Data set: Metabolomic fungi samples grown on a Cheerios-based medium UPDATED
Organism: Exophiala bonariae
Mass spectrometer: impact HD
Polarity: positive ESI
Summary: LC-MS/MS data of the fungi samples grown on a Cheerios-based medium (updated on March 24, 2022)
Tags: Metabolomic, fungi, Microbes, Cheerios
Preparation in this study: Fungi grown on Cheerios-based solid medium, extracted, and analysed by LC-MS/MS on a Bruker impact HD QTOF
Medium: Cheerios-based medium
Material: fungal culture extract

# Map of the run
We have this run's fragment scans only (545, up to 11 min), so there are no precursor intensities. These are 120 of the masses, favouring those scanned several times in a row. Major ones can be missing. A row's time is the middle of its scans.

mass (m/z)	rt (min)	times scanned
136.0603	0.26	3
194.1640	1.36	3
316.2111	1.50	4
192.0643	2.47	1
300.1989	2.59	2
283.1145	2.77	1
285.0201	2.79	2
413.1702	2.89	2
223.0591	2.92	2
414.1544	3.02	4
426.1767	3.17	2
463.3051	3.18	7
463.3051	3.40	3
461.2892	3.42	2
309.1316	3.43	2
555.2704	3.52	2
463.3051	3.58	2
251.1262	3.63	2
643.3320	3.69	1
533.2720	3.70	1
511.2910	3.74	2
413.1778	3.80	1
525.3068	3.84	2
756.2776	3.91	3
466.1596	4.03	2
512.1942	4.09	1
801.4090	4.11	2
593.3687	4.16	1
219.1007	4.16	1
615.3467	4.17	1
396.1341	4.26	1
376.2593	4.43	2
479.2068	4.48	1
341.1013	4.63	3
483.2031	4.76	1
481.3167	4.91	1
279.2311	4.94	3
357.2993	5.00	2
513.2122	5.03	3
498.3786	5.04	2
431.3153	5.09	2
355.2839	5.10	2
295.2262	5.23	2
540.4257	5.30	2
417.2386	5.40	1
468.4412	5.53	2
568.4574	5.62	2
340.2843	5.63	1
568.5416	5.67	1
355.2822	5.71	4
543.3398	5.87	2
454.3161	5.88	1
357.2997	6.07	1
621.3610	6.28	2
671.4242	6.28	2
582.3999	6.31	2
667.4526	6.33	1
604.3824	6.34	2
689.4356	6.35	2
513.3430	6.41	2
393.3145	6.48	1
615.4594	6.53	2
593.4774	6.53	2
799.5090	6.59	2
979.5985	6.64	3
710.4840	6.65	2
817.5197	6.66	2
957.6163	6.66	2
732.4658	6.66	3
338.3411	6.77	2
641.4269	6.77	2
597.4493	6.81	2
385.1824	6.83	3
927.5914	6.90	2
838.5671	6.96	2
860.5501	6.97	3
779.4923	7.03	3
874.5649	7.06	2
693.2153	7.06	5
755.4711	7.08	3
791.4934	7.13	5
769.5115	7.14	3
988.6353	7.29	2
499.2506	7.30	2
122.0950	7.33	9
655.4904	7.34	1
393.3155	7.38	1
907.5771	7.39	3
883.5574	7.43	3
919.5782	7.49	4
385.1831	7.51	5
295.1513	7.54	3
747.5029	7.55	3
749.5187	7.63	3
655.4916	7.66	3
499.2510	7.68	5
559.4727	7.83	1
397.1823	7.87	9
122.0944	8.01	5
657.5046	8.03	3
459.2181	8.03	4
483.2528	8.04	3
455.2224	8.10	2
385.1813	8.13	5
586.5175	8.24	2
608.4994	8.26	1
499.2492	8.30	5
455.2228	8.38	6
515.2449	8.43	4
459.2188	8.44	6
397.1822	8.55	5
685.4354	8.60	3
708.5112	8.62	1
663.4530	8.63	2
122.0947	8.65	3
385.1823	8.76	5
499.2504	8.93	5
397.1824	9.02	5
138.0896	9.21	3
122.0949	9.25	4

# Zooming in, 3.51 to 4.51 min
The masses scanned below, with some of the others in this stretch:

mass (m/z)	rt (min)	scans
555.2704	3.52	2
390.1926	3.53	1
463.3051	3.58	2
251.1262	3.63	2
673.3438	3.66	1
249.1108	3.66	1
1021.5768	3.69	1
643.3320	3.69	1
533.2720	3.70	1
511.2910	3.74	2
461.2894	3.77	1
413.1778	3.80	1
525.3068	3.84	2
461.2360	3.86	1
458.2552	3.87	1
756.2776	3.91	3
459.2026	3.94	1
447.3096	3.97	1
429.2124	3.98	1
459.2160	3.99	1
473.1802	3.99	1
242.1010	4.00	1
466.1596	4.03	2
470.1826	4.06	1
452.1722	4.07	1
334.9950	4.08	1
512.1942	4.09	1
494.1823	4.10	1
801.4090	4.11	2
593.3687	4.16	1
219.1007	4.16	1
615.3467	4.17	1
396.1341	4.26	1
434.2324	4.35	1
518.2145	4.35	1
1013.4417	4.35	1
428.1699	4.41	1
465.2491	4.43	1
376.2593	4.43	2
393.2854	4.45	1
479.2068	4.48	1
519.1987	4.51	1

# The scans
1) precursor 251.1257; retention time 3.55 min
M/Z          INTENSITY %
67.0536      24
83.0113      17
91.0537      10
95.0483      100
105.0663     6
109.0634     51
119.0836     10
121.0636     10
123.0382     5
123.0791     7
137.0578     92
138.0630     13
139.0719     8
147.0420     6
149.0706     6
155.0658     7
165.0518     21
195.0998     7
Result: Ion formula probably C14H19O4+. A better scan would help confirm this.
Peaks:
67.0536: C5H7+ (C9H12O4 lost)
83.0113: C4H3O2+ (C10H16O2 lost)
91.0537: C7H7+ (C7H12O4 lost)
95.0483: C6H7O+ (C8H12O3 lost)
109.0634: C7H9O+ (C7H10O3 lost)
119.0836: C9H11+ (C5H8O4 lost)
121.0636: C8H9O+ (C6H10O3 lost)
123.0791: C8H11O+ (C6H8O3 lost)
147.0420: C9H7O2+ (C5H12O2 lost)
195.0998: C11H15O3+ (C3H4O lost)

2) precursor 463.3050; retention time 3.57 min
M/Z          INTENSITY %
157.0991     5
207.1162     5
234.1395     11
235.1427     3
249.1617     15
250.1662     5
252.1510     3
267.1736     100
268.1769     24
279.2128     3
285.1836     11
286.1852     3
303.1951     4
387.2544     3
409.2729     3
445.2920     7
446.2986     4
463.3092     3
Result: Composition C27H43O6+; not identified further. A better scan would help confirm this. Much of the strong signal is not assigned to this ion.

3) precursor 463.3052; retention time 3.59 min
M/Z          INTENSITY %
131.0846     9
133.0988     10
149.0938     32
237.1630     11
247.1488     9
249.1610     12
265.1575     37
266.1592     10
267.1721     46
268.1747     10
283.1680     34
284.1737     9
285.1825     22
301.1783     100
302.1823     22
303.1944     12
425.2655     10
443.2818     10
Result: Composition C27H43O6+; not identified further.

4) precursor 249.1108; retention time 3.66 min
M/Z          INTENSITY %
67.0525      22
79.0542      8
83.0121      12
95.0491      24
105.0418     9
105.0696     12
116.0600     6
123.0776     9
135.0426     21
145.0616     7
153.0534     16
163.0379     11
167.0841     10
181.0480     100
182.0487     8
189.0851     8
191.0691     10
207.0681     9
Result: C14H17O4+; most likely C14H16O4 as [M+H]+. No structure assigned.
Peaks:
79.0542: C6H7+ (C8H10O4 lost)
83.0121: C4H3O2+ (C10H14O2 lost)
95.0491: C6H7O+ (C8H10O3 lost)
105.0696: C8H9+ (C6H8O4 lost)
135.0426: C8H7O2+ (C6H10O2 lost)
153.0534: C8H9O3+ (C6H8O lost)
163.0379: C9H7O3+ (C5H10O lost)
167.0841: C13H11+
181.0480: C9H9O4+ (C5H8 lost)
191.0691: C11H11O3+ (C3H6O lost)

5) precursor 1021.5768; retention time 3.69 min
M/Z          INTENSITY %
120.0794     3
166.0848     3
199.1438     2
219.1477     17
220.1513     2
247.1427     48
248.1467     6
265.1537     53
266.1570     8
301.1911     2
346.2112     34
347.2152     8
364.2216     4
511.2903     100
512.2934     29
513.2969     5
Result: Ion formula probably C56H77N8O10+. Another ion of the same compound would help confirm this.
Peaks:
219.1477: C13H19N2O+
247.1427: C14H19N2O2+
265.1537: C17H19N3+•

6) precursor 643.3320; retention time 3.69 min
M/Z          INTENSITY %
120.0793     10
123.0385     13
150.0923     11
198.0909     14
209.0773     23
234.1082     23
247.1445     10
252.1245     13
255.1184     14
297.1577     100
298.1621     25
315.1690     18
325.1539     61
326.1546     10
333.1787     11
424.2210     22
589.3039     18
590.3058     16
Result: By mass alone: 120.0793 C8H10N+.

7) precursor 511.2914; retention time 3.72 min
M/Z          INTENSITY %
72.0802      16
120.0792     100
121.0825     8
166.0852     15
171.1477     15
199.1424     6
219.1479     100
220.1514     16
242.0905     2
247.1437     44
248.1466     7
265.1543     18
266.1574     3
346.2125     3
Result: Tentatively Bilaid A, CC(C)C(NC(=O)C(N)Cc1ccccc1)C(=O)NC(C(=O)NC(Cc1ccccc1)C(=O)O)C(C)C or a related isomer (C28H38N4O5, [M+H]+).
Peaks:
72.0802: C4H10N+
120.0792: C8H10N+
166.0852: C9H12NO2+
171.1477: C9H19N2O+
199.1424: C10H19N2O2+
219.1479: C13H19N2O+
265.1543: C17H19N3+•

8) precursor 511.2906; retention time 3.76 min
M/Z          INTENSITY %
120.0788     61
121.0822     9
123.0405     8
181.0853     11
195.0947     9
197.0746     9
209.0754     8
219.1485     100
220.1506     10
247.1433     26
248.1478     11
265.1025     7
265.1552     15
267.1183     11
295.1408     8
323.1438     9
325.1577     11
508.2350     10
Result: Ion formula probably C28H39N4O5+.

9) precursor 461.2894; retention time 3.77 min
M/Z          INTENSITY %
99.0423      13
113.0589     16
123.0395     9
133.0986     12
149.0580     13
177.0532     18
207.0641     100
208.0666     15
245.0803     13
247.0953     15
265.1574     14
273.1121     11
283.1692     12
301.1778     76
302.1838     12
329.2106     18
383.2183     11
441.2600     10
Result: Ion formula probably C27H41O6+.
Peaks:
99.0423: C5H7O2+
113.0589: C6H9O2+
149.0580: C9H9O2+
177.0532: C10H9O3+
207.0641: C11H11O4+
247.0953: C14H15O4+
301.1778: C19H25O3+ (C8H16O3 lost)
383.2183: C24H31O4+

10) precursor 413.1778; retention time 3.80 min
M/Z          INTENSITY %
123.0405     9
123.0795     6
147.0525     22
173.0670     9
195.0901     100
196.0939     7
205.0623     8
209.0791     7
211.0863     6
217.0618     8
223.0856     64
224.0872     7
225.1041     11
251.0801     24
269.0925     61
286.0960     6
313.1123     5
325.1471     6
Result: Ion formula probably C20H29O9+. A better scan would help confirm this. Much of the strong signal is not assigned to this ion.

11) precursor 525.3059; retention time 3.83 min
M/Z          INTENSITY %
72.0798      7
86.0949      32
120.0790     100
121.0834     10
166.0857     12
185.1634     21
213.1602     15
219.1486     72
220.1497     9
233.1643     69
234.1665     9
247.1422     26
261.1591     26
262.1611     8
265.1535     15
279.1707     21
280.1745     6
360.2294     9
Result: C29H41N4O5+; most likely C29H40N4O5 as [M+H]+. No structure assigned.
Peaks:
72.0798: C4H10N+
86.0949: C5H12N+
120.0790: C8H10N+
185.1634: C10H21N2O+
247.1422: C14H19N2O2+
265.1535: C14H21N2O3+
279.1707: C20H23O+
360.2294: C25H30NO+ (C4H11N3O4 lost)

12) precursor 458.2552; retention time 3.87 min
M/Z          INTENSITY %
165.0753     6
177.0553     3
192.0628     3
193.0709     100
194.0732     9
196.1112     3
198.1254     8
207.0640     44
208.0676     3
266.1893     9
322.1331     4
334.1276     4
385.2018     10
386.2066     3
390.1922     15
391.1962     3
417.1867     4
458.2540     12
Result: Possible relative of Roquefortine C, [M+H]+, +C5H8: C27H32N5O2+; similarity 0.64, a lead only.

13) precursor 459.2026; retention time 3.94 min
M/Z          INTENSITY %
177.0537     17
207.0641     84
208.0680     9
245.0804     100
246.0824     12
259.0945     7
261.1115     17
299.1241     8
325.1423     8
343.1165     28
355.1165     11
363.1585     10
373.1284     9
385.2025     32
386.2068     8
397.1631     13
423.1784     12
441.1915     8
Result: Formula candidates: C23H28FN4O5+, score 0.14. Mass differences fit 2 H2O to 423.1784.

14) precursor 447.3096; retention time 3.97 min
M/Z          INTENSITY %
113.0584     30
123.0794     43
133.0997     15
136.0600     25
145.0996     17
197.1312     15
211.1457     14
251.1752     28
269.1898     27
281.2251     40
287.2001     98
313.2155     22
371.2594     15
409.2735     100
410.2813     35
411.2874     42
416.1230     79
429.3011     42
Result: Ion formula probably C27H43O5+.

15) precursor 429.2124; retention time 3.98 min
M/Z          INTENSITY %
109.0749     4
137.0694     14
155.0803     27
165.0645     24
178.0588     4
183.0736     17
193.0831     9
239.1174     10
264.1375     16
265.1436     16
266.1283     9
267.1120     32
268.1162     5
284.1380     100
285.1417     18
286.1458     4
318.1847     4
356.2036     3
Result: Ion formula probably C22H29N4O5+.
Peaks:
109.0749: C6H9N2+
155.0803: C7H11N2O2+
165.0645: C8H9N2O2+
178.0588: C8H8N3O2+
183.0736: C8H11N2O3+
193.0831: C11H13O3+

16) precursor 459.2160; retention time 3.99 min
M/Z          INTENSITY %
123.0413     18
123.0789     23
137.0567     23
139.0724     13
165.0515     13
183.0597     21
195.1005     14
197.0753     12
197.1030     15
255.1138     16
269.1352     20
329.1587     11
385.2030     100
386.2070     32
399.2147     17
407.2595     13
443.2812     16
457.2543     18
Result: No annotation.

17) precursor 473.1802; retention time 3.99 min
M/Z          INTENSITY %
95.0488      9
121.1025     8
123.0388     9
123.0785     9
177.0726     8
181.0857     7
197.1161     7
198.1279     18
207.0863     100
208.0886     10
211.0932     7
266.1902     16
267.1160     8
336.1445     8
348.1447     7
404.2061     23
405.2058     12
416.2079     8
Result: By mass alone: 95.0488 C6H7O+.

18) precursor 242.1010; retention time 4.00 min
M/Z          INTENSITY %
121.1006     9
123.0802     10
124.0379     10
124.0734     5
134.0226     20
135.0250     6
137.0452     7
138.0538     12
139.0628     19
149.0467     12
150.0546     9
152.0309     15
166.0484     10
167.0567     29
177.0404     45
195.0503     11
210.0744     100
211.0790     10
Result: C11H16NO5+; most likely C11H15NO5 as [M+H]+. No structure assigned. Class: Benzene and substituted derivatives.
Peaks:
121.1006: C9H13+ (C2H3NO5 lost)
124.0379: C6H6NO2+ (C5H10O3 lost)
138.0538: C7H8NO2+ (C4H8O3 lost)
166.0484: C8H8NO3+ (C3H8O2 lost)
167.0567: C8H9NO3+•
177.0404: C9H7NO3+•
195.0503: C9H9NO4+•
210.0744: C10H12NO4+ (CH4O lost)

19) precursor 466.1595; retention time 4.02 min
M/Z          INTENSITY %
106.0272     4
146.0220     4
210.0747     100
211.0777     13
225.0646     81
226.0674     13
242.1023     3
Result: Formula candidates: C24H24N3O7+, score 0.46.

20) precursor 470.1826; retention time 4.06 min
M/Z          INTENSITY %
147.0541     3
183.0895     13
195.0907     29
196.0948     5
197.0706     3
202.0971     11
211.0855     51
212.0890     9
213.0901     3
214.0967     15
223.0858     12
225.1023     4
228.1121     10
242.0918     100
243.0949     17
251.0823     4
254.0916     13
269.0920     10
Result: C26H24N5O4+; most likely C26H23N5O4 as [M+H]+. No structure assigned. Class: Diazanaphthalenes.
Candidates for C26H23N5O4 [M+H]+, with the chance of each:
Fumiquinazoline K, CN1C(=O)C2CC3(O)c4ccccc4N4C(=O)C5(CC5)N(CC1c1nc5ccccc5c(=O)n12)C43: 0.24
C=C1c2nc3ccccc3c(=O)n2C(CC2(O)c3ccccc3N3C(=O)C4(CC4)NC32)C(=O)N1C (in silico): 0.03
something else: 0.73
Peaks:
183.0895: C12H11N2+
195.0907: C13H11N2+
202.0971: C13H14O2+•
211.0855: C13H11N2O+
214.0967: C14H14O2+•
242.0918: C15H14O3+•
254.0916: C16H14O3+•

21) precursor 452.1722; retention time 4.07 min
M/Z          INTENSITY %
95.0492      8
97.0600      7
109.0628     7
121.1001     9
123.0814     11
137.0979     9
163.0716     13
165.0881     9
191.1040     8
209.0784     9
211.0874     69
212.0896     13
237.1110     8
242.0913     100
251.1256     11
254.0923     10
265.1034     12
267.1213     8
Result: Comes out with scan 20, and together they fit one molecule, C26H23N5O4, as [M+H]+ there and [M+H-H2O]+ here. That would make the ion C26H22N5O3+.
Peaks:
109.0628: C7H9O+
121.1001: C9H13+
163.0716: C8H9N3O+•
191.1040: C12H15O2+
237.1110: C14H13N4+
251.1256: C15H15N4+
254.0923: C19H12N+ (C7H10N4O3 lost)
267.1213: C15H15N4O+ (C11H7NO2 lost)

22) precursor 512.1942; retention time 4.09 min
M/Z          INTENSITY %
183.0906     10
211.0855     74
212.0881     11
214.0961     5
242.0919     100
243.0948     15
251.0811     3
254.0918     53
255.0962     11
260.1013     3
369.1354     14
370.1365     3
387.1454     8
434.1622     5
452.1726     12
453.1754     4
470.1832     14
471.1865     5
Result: C28H26N5O5+; most likely C28H25N5O5 as [M+H]+. No structure assigned.
Candidates, with the chance of each:
CC(=O)OC1(CC2C(=O)N(C)C(C)(O)c3nc4ccccc4c(=O)n32)c2ccccc2N2C(=O)C3(CC3)NC21 as [M+H-H2O]+ (in silico): 0.07
Fumiquinazoline P, C=C1c2nc3ccccc3c(=O)n2C(CC2(O)c3ccccc3N3C(=O)C4(CC4)N(C(C)=O)C32)C(=O)N1C as [M+H]+: 0.05
Fumiquinazoline N, CC(=O)N1C2N(C(=O)C13CC3)c1ccccc1C2(O)CC1C(=O)N(C)C(C)(O)c2nc3ccccc3c(=O)n21 as [M+H-H2O]+: 0.04
something else: 0.84
Peaks:
183.0906: C12H11N2+
211.0855: C13H11N2O+
214.0961: C12H12N3O+
242.0919: C15H14O3+•
254.0918: C16H14O3+•
369.1354: C27H17N2+
387.1454: C27H19N2O+ (CH7N3O4 lost)

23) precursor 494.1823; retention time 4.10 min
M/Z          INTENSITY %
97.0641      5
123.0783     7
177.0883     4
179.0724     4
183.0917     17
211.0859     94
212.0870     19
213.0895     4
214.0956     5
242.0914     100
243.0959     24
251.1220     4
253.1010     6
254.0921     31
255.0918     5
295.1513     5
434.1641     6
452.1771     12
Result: Appears at about the same time as scan 22, and the two masses fit one molecule, C28H25N5O5, as [M+H]+ there and [M+H-H2O]+ here. So this ion is probably C28H24N5O4+.

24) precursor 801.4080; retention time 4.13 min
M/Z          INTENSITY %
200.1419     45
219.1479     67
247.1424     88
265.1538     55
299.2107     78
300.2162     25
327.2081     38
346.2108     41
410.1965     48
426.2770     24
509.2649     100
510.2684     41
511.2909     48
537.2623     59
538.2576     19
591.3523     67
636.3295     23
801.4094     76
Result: No confident match or formula.

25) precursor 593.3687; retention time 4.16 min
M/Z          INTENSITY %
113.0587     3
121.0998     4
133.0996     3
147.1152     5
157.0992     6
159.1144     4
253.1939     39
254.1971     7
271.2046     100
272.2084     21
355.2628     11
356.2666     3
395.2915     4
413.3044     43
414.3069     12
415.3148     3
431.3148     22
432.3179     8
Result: Composition C33H53O9+; not identified further.

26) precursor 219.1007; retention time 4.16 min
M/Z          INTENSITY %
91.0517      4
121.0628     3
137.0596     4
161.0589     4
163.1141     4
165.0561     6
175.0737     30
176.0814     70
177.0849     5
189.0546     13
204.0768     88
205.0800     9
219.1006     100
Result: C13H15O3+; most likely C13H14O3 as [M+H]+. No structure assigned. Class: Benzopyrans.
Candidates for C13H14O3 [M+H]+, with the chance of each:
7-methoxy-2,3,6-trimethylchromone, COc1cc2oc(C)c(C)c(=O)c2cc1C: 0.13
7-methoxy-2,3,8-trimethylchromen-4-one, COc1ccc2c(=O)c(C)c(C)oc2c1C: 0.08
2-ethyl-7-methoxy-5-methylchromen-4-one, CCc1cc(=O)c2c(C)cc(OC)cc2o1: 0.06
2-ethyl-7-methoxy-8-methylchromen-4-one, CCc1cc(=O)c2ccc(OC)c(C)c2o1: 0.04
something else: 0.69
Peaks:
161.0589: C10H9O2+ (C3H6O lost)
175.0737: C11H11O2+ (C2H4O lost)
176.0814: C11H12O2+•
204.0768: C12H12O3+•
219.1006: C13H15O3+ (precursor)

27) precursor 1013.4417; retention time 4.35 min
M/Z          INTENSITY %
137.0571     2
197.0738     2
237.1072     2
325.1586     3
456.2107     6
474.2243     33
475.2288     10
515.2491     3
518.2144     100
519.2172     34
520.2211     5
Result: Composition C56H66N2NaO14+; not identified further.

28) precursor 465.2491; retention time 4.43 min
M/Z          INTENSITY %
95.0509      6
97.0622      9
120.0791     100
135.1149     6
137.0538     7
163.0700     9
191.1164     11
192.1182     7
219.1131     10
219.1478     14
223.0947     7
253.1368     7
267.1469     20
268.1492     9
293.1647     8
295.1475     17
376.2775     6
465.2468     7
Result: By mass alone: 135.1149 C10H15+, 120.0791 C8H10N+. Possible markers: 120.0791 (phenylalanine immonium).

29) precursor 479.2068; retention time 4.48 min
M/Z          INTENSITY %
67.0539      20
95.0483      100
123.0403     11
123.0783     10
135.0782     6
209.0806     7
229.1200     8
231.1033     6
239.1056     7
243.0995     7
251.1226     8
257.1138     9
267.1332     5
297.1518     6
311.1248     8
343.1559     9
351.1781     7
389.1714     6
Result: Ion formula probably C28H31O7+.
Peaks:
67.0539: C5H7+
95.0483: C6H7O+
123.0783: C8H11O+
135.0782: C9H11O+
229.1200: C15H17O2+
239.1056: C16H15O2+
243.0995: C15H15O3+
257.1138: C16H17O3+
311.1248: C19H19O4+ (C9H12O3 lost)
389.1714: C25H25O4+ (C3H6O3 lost)

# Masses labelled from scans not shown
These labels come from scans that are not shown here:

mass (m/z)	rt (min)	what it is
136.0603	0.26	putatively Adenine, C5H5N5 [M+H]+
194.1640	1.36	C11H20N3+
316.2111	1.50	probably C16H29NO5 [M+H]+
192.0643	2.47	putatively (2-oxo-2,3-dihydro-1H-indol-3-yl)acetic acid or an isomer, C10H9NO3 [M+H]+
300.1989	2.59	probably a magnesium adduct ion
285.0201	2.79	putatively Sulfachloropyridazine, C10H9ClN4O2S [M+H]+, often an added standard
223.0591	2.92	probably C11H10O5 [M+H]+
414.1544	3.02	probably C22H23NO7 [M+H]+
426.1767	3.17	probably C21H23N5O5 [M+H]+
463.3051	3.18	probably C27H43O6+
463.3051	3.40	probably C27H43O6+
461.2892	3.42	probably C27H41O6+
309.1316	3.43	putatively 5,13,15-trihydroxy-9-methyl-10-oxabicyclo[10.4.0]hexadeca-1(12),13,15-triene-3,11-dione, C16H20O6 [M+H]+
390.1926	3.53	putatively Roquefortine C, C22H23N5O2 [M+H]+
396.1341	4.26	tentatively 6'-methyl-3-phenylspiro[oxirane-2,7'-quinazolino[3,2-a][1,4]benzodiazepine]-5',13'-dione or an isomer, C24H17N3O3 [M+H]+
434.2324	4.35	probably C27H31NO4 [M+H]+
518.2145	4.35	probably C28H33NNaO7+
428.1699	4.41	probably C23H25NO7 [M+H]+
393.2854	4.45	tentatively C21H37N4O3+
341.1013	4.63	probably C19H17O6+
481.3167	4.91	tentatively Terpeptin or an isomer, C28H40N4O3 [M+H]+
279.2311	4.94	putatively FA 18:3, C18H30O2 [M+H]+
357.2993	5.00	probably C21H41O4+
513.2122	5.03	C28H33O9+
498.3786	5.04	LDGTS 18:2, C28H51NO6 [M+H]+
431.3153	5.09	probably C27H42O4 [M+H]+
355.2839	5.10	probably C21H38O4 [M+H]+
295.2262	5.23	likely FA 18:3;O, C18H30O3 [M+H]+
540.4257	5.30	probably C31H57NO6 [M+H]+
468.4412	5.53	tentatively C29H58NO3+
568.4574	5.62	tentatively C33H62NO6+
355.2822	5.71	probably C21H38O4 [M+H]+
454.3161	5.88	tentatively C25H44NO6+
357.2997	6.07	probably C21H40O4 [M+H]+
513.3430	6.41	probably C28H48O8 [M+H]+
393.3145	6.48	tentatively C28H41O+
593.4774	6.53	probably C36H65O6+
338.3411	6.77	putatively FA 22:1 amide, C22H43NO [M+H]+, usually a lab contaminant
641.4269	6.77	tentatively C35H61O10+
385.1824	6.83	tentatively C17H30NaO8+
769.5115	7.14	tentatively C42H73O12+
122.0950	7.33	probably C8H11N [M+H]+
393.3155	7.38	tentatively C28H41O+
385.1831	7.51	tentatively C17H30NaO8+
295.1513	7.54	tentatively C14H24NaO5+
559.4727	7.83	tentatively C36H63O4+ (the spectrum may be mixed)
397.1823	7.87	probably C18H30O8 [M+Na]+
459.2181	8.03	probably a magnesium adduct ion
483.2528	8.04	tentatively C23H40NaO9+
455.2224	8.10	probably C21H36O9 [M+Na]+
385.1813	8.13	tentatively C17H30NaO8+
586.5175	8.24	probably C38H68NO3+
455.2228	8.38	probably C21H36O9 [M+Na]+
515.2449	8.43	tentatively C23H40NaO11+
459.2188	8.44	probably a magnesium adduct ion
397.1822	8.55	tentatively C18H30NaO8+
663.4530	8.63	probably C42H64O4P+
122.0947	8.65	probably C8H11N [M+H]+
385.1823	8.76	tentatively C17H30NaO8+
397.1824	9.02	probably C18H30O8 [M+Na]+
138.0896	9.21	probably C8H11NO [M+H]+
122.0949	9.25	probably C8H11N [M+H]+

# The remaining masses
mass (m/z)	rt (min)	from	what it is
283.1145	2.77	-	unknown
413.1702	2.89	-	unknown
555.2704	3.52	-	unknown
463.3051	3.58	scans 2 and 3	probably C27H43O6+ (the spectrum may be mixed)
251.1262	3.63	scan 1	tentatively C14H19O4+
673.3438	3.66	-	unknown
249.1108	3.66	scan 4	probably C14H16O4 [M+H]+
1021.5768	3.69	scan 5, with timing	probably [2M+H]+ of the molecule that gives 511.2910 (tentatively Bilaid A or an isomer)
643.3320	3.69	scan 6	unknown
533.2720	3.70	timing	probably [M+Na]+ of the molecule that gives 511.2910 (tentatively Bilaid A or an isomer)
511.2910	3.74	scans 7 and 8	tentatively Bilaid A or an isomer, C28H38N4O5 [M+H]+
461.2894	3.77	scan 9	tentatively C27H41O6+
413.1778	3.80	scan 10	tentatively C20H29O9+ (the spectrum may be mixed)
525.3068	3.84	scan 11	probably C29H40N4O5 [M+H]+
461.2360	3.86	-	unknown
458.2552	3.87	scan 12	unknown
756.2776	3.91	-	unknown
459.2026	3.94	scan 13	unknown
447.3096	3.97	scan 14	tentatively C27H43O5+
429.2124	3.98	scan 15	tentatively C22H29N4O5+
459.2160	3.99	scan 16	unknown
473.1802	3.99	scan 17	unknown
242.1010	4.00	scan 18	probably C11H15NO5 [M+H]+
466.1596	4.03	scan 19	unknown
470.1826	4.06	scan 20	probably C26H23N5O4 [M+H]+
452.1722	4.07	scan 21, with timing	probably [M+H-H2O]+ of the molecule that gives 470.1826 (C26H23N5O4)
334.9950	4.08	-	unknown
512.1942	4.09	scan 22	probably C28H25N5O5 [M+H]+
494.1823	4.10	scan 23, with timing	probably [M+H-H2O]+ of the molecule that gives 512.1942 (C28H25N5O5)
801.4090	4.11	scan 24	unknown
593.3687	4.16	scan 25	probably C33H53O9+
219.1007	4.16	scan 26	probably C13H14O3 [M+H]+
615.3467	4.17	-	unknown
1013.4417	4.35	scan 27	C56H66N2NaO14+
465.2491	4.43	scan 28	unknown
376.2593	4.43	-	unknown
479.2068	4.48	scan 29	tentatively C28H31O7+
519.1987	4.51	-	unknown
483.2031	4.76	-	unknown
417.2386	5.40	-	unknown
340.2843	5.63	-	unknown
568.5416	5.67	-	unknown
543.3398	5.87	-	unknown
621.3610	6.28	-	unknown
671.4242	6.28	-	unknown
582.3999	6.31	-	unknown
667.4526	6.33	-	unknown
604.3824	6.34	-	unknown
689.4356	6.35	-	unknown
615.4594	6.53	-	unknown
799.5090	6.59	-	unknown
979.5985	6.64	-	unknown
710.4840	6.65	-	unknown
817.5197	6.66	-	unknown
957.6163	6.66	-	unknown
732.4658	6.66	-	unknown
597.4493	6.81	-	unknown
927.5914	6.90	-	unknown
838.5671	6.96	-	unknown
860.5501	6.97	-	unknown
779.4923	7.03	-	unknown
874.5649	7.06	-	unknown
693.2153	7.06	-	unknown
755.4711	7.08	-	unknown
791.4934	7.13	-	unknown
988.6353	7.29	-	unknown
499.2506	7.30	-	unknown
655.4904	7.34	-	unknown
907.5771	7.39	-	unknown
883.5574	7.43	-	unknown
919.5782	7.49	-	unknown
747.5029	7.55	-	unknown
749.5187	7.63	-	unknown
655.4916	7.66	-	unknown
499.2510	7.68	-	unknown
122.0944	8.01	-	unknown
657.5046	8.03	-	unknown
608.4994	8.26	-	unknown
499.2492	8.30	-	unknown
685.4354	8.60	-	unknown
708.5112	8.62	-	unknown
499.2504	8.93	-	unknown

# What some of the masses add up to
- At 3.74 min, 3 masses probably come from one molecule, tentatively Bilaid A or an isomer (C28H38N4O5): 511.2910 [M+H]+, 533.2720 [M+Na]+ and 1021.5768 [2M+H]+.
- At 4.06 min, 2 masses probably come from one molecule, C26H23N5O4: 470.1826 [M+H]+ and 452.1722 [M+H-H2O]+.
- At 4.09 min, 2 masses probably come from one molecule, C28H25N5O5: 512.1942 [M+H]+ and 494.1823 [M+H-H2O]+.